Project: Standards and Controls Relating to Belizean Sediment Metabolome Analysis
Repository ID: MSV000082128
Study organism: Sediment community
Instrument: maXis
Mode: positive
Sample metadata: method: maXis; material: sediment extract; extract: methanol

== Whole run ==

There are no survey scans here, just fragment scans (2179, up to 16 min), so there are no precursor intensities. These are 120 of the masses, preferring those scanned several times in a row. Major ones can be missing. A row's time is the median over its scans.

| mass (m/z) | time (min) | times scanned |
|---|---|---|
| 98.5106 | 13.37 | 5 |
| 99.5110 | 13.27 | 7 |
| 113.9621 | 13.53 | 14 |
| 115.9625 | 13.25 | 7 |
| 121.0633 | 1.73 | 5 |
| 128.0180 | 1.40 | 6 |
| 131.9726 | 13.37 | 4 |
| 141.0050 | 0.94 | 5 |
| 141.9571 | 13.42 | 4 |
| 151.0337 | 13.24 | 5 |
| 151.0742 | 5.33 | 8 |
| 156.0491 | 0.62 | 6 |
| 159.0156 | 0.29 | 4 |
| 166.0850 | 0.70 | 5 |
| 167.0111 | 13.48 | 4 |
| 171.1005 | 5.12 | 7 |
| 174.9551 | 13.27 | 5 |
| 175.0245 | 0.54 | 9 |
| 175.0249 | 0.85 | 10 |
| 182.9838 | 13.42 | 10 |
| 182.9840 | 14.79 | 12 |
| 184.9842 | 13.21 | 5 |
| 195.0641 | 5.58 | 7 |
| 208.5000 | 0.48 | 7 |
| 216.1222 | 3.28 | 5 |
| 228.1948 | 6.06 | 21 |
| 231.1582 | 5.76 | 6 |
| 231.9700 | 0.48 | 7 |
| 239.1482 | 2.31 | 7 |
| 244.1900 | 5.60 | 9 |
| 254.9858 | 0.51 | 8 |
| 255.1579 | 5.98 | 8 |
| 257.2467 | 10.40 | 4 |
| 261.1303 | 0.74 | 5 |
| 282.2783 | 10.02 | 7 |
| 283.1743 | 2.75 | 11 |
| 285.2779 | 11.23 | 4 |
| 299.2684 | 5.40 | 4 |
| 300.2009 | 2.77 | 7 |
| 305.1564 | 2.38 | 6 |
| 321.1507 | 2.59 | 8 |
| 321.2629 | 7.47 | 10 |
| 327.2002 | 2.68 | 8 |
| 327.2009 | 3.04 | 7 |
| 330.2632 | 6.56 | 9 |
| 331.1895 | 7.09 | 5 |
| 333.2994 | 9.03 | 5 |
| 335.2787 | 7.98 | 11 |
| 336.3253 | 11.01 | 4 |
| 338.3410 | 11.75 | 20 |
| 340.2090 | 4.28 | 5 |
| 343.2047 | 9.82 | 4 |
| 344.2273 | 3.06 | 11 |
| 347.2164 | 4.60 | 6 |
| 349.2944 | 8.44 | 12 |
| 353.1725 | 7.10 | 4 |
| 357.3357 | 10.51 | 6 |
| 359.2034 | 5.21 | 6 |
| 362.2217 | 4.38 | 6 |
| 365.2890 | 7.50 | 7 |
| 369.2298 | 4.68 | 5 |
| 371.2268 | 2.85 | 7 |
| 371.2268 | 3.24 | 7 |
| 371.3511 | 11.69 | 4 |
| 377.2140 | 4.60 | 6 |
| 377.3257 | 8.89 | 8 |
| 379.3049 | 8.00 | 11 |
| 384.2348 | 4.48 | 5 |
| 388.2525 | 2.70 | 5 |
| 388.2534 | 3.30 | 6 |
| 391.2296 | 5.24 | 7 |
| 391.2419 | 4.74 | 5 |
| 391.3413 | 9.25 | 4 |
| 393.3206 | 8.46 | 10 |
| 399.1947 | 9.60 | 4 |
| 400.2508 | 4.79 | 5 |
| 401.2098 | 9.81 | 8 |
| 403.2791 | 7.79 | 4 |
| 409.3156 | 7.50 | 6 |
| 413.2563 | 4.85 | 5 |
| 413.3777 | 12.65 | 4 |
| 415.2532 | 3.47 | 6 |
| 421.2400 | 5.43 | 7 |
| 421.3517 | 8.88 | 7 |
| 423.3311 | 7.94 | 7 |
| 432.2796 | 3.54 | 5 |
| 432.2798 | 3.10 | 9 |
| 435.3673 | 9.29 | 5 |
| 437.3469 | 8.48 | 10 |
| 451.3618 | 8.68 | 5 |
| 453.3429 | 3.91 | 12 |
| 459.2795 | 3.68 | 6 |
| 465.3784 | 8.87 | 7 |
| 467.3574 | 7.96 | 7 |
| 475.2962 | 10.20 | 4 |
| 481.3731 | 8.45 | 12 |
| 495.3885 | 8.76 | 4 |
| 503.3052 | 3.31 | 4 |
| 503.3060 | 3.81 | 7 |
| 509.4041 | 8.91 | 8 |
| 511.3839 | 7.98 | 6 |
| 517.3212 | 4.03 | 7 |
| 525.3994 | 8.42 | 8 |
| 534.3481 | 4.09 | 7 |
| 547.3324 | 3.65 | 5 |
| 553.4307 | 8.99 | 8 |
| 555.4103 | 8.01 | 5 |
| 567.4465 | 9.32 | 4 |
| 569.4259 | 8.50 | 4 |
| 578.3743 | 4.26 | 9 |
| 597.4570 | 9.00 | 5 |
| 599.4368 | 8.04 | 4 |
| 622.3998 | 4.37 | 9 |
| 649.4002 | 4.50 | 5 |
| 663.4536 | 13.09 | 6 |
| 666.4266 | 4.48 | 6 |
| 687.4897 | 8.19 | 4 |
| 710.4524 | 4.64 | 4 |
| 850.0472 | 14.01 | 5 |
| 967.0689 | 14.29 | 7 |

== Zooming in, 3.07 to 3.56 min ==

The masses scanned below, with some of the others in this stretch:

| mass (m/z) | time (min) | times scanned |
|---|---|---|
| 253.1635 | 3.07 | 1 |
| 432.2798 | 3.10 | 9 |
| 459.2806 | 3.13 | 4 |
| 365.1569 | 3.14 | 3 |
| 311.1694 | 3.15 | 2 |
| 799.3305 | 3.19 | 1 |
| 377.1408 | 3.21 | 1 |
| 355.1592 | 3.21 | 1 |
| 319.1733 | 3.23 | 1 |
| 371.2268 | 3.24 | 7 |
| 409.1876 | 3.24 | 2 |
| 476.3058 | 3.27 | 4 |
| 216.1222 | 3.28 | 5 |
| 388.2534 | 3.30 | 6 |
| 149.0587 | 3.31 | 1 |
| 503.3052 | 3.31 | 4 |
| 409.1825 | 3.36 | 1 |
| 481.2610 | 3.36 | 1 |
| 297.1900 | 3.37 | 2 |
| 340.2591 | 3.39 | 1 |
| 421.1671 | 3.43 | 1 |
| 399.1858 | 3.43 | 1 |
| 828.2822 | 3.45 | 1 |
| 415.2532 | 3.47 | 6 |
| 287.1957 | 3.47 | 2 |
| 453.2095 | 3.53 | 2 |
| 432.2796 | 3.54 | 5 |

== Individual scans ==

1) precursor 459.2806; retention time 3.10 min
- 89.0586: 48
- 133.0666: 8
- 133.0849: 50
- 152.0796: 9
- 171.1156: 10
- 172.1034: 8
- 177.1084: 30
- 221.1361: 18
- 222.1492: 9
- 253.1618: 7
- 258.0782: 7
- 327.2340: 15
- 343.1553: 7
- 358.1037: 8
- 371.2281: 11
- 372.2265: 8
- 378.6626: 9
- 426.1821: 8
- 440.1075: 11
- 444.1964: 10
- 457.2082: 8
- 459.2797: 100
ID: Fragments with one fitting formula: 171.1156 C13H15+, 133.0849 C6H13O3+, 89.0586 C4H9O2+.

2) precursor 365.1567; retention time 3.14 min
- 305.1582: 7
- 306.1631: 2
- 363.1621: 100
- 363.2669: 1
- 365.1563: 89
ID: The ion is C14H30KO8+. Another ion of the same compound would help confirm this.

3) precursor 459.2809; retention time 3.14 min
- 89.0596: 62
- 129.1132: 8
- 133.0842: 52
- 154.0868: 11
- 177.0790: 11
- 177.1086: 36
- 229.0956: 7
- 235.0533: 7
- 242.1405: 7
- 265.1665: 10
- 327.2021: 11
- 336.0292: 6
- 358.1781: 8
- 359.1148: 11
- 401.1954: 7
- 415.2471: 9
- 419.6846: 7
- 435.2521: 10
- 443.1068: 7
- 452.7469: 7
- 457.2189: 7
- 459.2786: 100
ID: Best ion formula, uncertain: C20H43O11+. A better scan would help confirm this.

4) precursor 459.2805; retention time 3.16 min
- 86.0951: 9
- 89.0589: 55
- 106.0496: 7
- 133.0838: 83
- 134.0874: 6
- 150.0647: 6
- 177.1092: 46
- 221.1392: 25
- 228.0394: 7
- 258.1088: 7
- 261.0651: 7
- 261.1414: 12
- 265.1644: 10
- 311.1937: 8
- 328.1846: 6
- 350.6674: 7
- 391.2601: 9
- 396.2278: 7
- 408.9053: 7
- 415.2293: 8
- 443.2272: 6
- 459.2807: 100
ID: Fragments with one fitting formula: 106.0496 C3H8NO3+, 89.0589 C4H9O2+.

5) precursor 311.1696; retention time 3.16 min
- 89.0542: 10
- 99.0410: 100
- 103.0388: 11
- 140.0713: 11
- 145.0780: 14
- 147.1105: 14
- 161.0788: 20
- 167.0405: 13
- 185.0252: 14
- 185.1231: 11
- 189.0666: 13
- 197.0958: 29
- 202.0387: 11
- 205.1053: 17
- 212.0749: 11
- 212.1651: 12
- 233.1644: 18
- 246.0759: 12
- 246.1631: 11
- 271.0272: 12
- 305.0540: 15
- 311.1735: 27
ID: Fragments with one fitting formula: 103.0388 C4H7O3+.

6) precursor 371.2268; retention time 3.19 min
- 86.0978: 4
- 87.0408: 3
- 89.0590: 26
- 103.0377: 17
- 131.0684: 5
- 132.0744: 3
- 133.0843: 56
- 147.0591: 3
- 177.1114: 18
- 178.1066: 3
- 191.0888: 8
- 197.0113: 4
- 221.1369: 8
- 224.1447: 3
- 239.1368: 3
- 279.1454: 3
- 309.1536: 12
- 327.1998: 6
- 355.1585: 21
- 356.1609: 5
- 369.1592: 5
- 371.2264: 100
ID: Best ion formula, uncertain: C16H35O9+. (p = 0.84).
Peaks:
  m/z 371.2264 C16H35O9+ (precursor)
  m/z 327.1998 C14H31O8+ (loss of C2H4O)
  m/z 221.1369 C10H21O5+ (loss of C6H14O4)
  m/z 177.1114 C8H17O4+ (loss of C8H18O5)
  m/z 133.0843 C6H13O3+
  m/z 131.0684 C6H11O3+
  m/z 103.0377 C4H7O3+
  m/z 89.0590 C4H9O2+

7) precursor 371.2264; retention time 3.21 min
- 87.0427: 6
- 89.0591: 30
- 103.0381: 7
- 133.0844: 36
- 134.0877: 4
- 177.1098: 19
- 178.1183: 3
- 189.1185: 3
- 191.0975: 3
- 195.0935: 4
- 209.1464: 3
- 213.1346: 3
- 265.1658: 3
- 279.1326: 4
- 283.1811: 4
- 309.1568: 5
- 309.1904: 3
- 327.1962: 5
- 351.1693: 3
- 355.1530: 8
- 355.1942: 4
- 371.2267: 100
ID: Best ion formula, uncertain: C16H35O9+. (p = 0.84).
Peaks:
  m/z 371.2267 C16H35O9+ (precursor)
  m/z 355.1942 C15H31O9+ (loss of CH4)
  m/z 133.0844 C6H13O3+
  m/z 103.0381 C4H7O3+
  m/z 89.0591 C4H9O2+
  m/z 87.0427 C4H7O2+

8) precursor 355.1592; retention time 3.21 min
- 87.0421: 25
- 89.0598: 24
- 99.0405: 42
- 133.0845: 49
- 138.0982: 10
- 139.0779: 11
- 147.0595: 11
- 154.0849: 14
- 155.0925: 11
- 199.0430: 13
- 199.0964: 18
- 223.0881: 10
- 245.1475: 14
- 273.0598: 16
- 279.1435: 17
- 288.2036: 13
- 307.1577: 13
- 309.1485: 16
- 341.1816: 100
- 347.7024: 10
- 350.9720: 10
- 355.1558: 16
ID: Fragments with one fitting formula: 89.0598 C4H9O2+.

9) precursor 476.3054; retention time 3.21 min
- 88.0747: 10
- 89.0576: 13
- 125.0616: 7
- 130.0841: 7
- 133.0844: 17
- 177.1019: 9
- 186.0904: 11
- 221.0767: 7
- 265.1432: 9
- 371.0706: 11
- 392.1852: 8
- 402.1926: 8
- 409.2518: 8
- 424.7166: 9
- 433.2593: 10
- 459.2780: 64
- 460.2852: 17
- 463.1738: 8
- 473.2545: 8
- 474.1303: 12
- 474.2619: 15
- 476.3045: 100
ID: Best ion formula, uncertain: C20H46NO11+. Another ion of the same compound would help confirm this.

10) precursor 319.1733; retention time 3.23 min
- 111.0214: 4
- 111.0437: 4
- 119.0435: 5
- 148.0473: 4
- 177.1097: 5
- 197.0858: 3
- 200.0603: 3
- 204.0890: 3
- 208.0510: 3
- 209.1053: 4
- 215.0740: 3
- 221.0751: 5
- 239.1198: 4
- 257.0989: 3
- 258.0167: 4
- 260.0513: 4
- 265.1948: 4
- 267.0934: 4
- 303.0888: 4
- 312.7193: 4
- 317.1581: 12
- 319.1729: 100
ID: Fragments with one fitting formula: 111.0437 C6H7O2+.

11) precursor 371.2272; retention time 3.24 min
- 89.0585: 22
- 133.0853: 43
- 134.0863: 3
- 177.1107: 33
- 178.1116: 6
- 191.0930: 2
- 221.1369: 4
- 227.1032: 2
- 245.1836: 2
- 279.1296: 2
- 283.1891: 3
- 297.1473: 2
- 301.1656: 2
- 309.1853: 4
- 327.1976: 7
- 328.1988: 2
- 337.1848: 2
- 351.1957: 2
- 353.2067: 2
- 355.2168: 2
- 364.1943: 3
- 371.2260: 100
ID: [M+H]+ of C16H34O9, probably Octaethylene glycol, OCCOCCOCCOCCOCCOCCOCCOCCO. (p = 0.81). Class: Organooxygen compounds.
Peaks:
  m/z 371.2260 C16H35O9+ (precursor)
  m/z 337.1848 C15H29O8+
  m/z 221.1369 C10H21O5+ from *CCOCCOCCOCCOCCO
  m/z 177.1107 C8H17O4+ from *CCOCCOCCOCCO
  m/z 133.0853 C6H13O3+ from *CCOCCOCCO
  m/z 89.0585 C4H9O2+ from *CCOCCO
Ranked candidates for C16H34O9 [M+H]+:
  Octaethylene glycol, OCCOCCOCCOCCOCCOCCOCCOCCO, p=0.81
  none of these, p=0.19

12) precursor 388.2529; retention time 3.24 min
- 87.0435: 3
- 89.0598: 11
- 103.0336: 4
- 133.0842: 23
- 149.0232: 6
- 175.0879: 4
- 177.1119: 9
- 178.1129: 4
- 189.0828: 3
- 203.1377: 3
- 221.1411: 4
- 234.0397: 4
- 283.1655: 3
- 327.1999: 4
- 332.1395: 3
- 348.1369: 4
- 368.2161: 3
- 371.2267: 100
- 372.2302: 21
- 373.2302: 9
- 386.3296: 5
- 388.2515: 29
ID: Elutes with scan 11, and together they fit one molecule, C16H34O9, as [M+H]+ there and [M+NH4]+ here. That would make the ion C16H38NO9+.

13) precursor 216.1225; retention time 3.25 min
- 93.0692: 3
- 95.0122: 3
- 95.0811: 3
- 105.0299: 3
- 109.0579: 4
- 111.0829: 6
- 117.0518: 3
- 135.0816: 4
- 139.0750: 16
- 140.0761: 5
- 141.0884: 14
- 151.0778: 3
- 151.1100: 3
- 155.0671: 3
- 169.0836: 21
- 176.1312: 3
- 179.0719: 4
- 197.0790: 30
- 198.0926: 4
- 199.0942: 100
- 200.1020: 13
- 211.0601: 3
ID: The ion is C10H18NO4+. A better scan would help confirm this. (p = 0.94).
Peaks:
  m/z 199.0942 C10H15O4+ (loss of NH3)
  m/z 139.0750 C8H11O2+ (loss of C2H7NO2)

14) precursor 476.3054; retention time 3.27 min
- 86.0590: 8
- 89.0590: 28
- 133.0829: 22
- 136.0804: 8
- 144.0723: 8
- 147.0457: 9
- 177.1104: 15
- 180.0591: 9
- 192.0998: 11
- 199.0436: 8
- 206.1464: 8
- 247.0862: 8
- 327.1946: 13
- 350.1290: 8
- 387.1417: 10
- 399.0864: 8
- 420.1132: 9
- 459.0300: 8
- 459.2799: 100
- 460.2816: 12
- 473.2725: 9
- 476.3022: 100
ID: Fragments with one fitting formula: 89.0590 C4H9O2+, 86.0590 C4H8NO+.

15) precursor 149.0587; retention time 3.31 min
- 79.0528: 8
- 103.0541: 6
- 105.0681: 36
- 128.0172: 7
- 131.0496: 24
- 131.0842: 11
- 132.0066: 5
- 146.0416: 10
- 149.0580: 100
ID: Likely formula C9H8O2 ([M+H]+, ion C9H9O2+).

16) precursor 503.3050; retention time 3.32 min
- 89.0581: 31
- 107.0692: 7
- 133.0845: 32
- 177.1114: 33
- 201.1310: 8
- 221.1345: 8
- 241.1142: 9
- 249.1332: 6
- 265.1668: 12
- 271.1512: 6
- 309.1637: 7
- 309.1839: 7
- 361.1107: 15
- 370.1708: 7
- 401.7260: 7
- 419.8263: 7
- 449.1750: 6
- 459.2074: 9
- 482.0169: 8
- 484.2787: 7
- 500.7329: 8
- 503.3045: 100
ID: [M+H]+ of C22H46O12, probably undecaethylene glycol, OCCOCCOCCOCCOCCOCCOCCOCCOCCOCCOCCO.

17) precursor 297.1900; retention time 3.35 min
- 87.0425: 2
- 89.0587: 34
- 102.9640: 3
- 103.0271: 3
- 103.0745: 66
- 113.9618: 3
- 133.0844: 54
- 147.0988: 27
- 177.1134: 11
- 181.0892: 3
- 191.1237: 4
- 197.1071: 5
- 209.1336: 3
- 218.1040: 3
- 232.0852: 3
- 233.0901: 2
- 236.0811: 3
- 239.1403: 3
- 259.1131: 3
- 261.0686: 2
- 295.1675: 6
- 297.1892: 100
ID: Best ion formula, uncertain: C13H29O7+. A better scan would help confirm this. (p = 0.80).
Peaks:
  m/z 297.1892 C13H29O7+ (precursor)
  m/z 133.0844 C6H13O3+ (loss of C7H16O4)
  m/z 103.0745 C5H11O2+ (loss of C8H18O5)
  m/z 89.0587 C4H9O2+
Ranked candidates for C13H28O7 [M+H]+:
  hexaethylene glycol monomethyl ether, COCCOCCOCCOCCOCCOCCO, p=0.32
  CC(O)COCCOCCOCCOCCOCCO, p=0.03
  none of these, p=0.65

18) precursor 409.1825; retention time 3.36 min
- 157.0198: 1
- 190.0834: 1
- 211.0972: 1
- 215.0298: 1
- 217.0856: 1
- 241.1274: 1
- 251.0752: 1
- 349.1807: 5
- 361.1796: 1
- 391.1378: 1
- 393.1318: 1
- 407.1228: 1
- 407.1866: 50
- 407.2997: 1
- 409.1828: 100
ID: The ion is C16H34KO9+. Another ion of the same compound would help confirm this.

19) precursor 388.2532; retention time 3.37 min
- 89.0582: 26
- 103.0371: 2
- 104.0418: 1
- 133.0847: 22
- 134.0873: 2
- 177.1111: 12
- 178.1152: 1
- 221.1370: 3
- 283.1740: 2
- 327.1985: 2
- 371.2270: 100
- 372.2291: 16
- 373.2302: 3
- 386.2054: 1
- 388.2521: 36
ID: Appears at about the same time as scan 11, and the two masses fit one molecule, C16H34O9, as [M+H]+ there and [M+NH4]+ here. That would make the ion C16H38NO9+.

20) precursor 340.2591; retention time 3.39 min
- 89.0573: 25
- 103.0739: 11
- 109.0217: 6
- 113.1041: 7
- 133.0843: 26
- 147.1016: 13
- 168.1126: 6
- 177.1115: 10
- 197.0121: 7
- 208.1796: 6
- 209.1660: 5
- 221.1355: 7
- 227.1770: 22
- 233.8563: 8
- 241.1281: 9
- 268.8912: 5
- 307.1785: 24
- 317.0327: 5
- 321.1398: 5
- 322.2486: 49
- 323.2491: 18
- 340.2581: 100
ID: The ion is C18H34N3O3+. A better scan would help confirm this.

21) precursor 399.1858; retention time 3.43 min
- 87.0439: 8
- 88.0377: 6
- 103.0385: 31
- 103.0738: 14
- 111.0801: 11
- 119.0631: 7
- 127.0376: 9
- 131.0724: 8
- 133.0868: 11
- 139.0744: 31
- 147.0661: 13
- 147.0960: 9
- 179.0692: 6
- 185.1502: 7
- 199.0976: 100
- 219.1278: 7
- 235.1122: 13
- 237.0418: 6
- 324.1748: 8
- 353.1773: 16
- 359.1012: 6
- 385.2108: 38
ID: Fragments with one fitting formula: 111.0801 C7H11O+, 103.0385 C4H7O3+, 87.0439 C4H7O2+.

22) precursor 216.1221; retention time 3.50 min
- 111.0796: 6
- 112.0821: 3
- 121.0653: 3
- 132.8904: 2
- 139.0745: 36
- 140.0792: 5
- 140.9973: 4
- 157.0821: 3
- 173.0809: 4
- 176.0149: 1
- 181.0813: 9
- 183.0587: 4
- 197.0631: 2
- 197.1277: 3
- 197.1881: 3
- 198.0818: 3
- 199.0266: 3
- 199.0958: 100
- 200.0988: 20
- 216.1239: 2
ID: Best ion formula, uncertain: C10H18NO4+. Another ion of the same compound would help confirm this. (p = 0.66).
Peaks:
  m/z 216.1239 C10H18NO4+ (precursor)
  m/z 199.0958 C10H15O4+ (loss of NH3)
  m/z 139.0745 C8H11O2+ (loss of C2H7NO2)
  m/z 111.0796 C7H11O+ (loss of C3H7NO3)

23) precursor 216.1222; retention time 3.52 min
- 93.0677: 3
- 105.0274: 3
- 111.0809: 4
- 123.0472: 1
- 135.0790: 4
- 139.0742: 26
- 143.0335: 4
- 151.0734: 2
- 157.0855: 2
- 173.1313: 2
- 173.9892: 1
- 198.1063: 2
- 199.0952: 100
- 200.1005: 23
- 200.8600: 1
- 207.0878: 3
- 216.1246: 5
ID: Likely formula C10H14O4 ([M+NH4]+, ion C10H18NO4+). (p = 0.94).
Peaks:
  m/z 199.0952 C10H15O4+ (loss of NH3)
  m/z 143.0335 C6H7O4+ (loss of C4H11N)
  m/z 139.0742 C8H11O2+ (loss of C2H7NO2)

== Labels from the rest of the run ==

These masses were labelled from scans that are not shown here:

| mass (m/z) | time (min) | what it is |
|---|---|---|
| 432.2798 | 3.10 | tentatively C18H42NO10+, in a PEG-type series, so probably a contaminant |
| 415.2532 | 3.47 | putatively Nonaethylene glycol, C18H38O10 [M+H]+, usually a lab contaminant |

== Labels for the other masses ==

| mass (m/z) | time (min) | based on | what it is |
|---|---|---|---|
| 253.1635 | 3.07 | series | probably an ethoxylated polymer, in a series with steps of C2H4O |
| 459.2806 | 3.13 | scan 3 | tentatively C20H43O11+, in a PEG-type series, so probably a contaminant |
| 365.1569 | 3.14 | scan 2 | probably C14H30KO8+ |
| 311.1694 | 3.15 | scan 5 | not assigned |
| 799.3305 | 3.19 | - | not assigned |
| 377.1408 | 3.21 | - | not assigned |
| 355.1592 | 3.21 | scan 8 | not assigned |
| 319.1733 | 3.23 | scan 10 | not assigned |
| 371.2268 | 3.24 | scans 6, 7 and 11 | likely Octaethylene glycol, C16H34O9 [M+H]+, usually a lab contaminant |
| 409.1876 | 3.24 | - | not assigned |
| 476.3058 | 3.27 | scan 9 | tentatively C20H46NO11+, in a PEG-type series, so probably a contaminant |
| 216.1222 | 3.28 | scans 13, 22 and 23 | probably C10H14O4 [M+NH4]+ |
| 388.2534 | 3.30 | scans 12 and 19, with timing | probably [M+NH4]+ of the molecule that gives 371.2268 (likely Octaethylene glycol), usually a lab contaminant |
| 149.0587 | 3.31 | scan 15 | probably C9H8O2 [M+H]+ |
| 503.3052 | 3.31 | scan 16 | likely undecaethylene glycol, C22H46O12 [M+H]+, usually a lab contaminant |
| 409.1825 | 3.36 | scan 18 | probably C16H34KO9+ |
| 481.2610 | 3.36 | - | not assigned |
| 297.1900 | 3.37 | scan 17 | tentatively C13H29O7+, in a PEG-type series, so probably a contaminant |
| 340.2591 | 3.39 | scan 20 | probably C18H34N3O3+ |
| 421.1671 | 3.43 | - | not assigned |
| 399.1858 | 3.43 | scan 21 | not assigned |
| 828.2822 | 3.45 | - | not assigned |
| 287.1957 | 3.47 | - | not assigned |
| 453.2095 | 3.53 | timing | probably [M+K]+ of the molecule that gives 415.2532 (putatively Nonaethylene glycol), usually a lab contaminant |
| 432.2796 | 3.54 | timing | probably [M+NH4]+ of the molecule that gives 415.2532 (putatively Nonaethylene glycol), usually a lab contaminant |

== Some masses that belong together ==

- At 3.24 min, 2 masses probably come from one molecule, likely Octaethylene glycol (C16H34O9), usually a lab contaminant: 371.2268 [M+H]+ and 388.2534 [M+NH4]+.
- At 3.47 min, 3 masses probably come from one molecule, putatively Nonaethylene glycol (C18H38O10), usually a lab contaminant: 415.2532 [M+H]+, 432.2796 [M+NH4]+ and 453.2095 [M+K]+.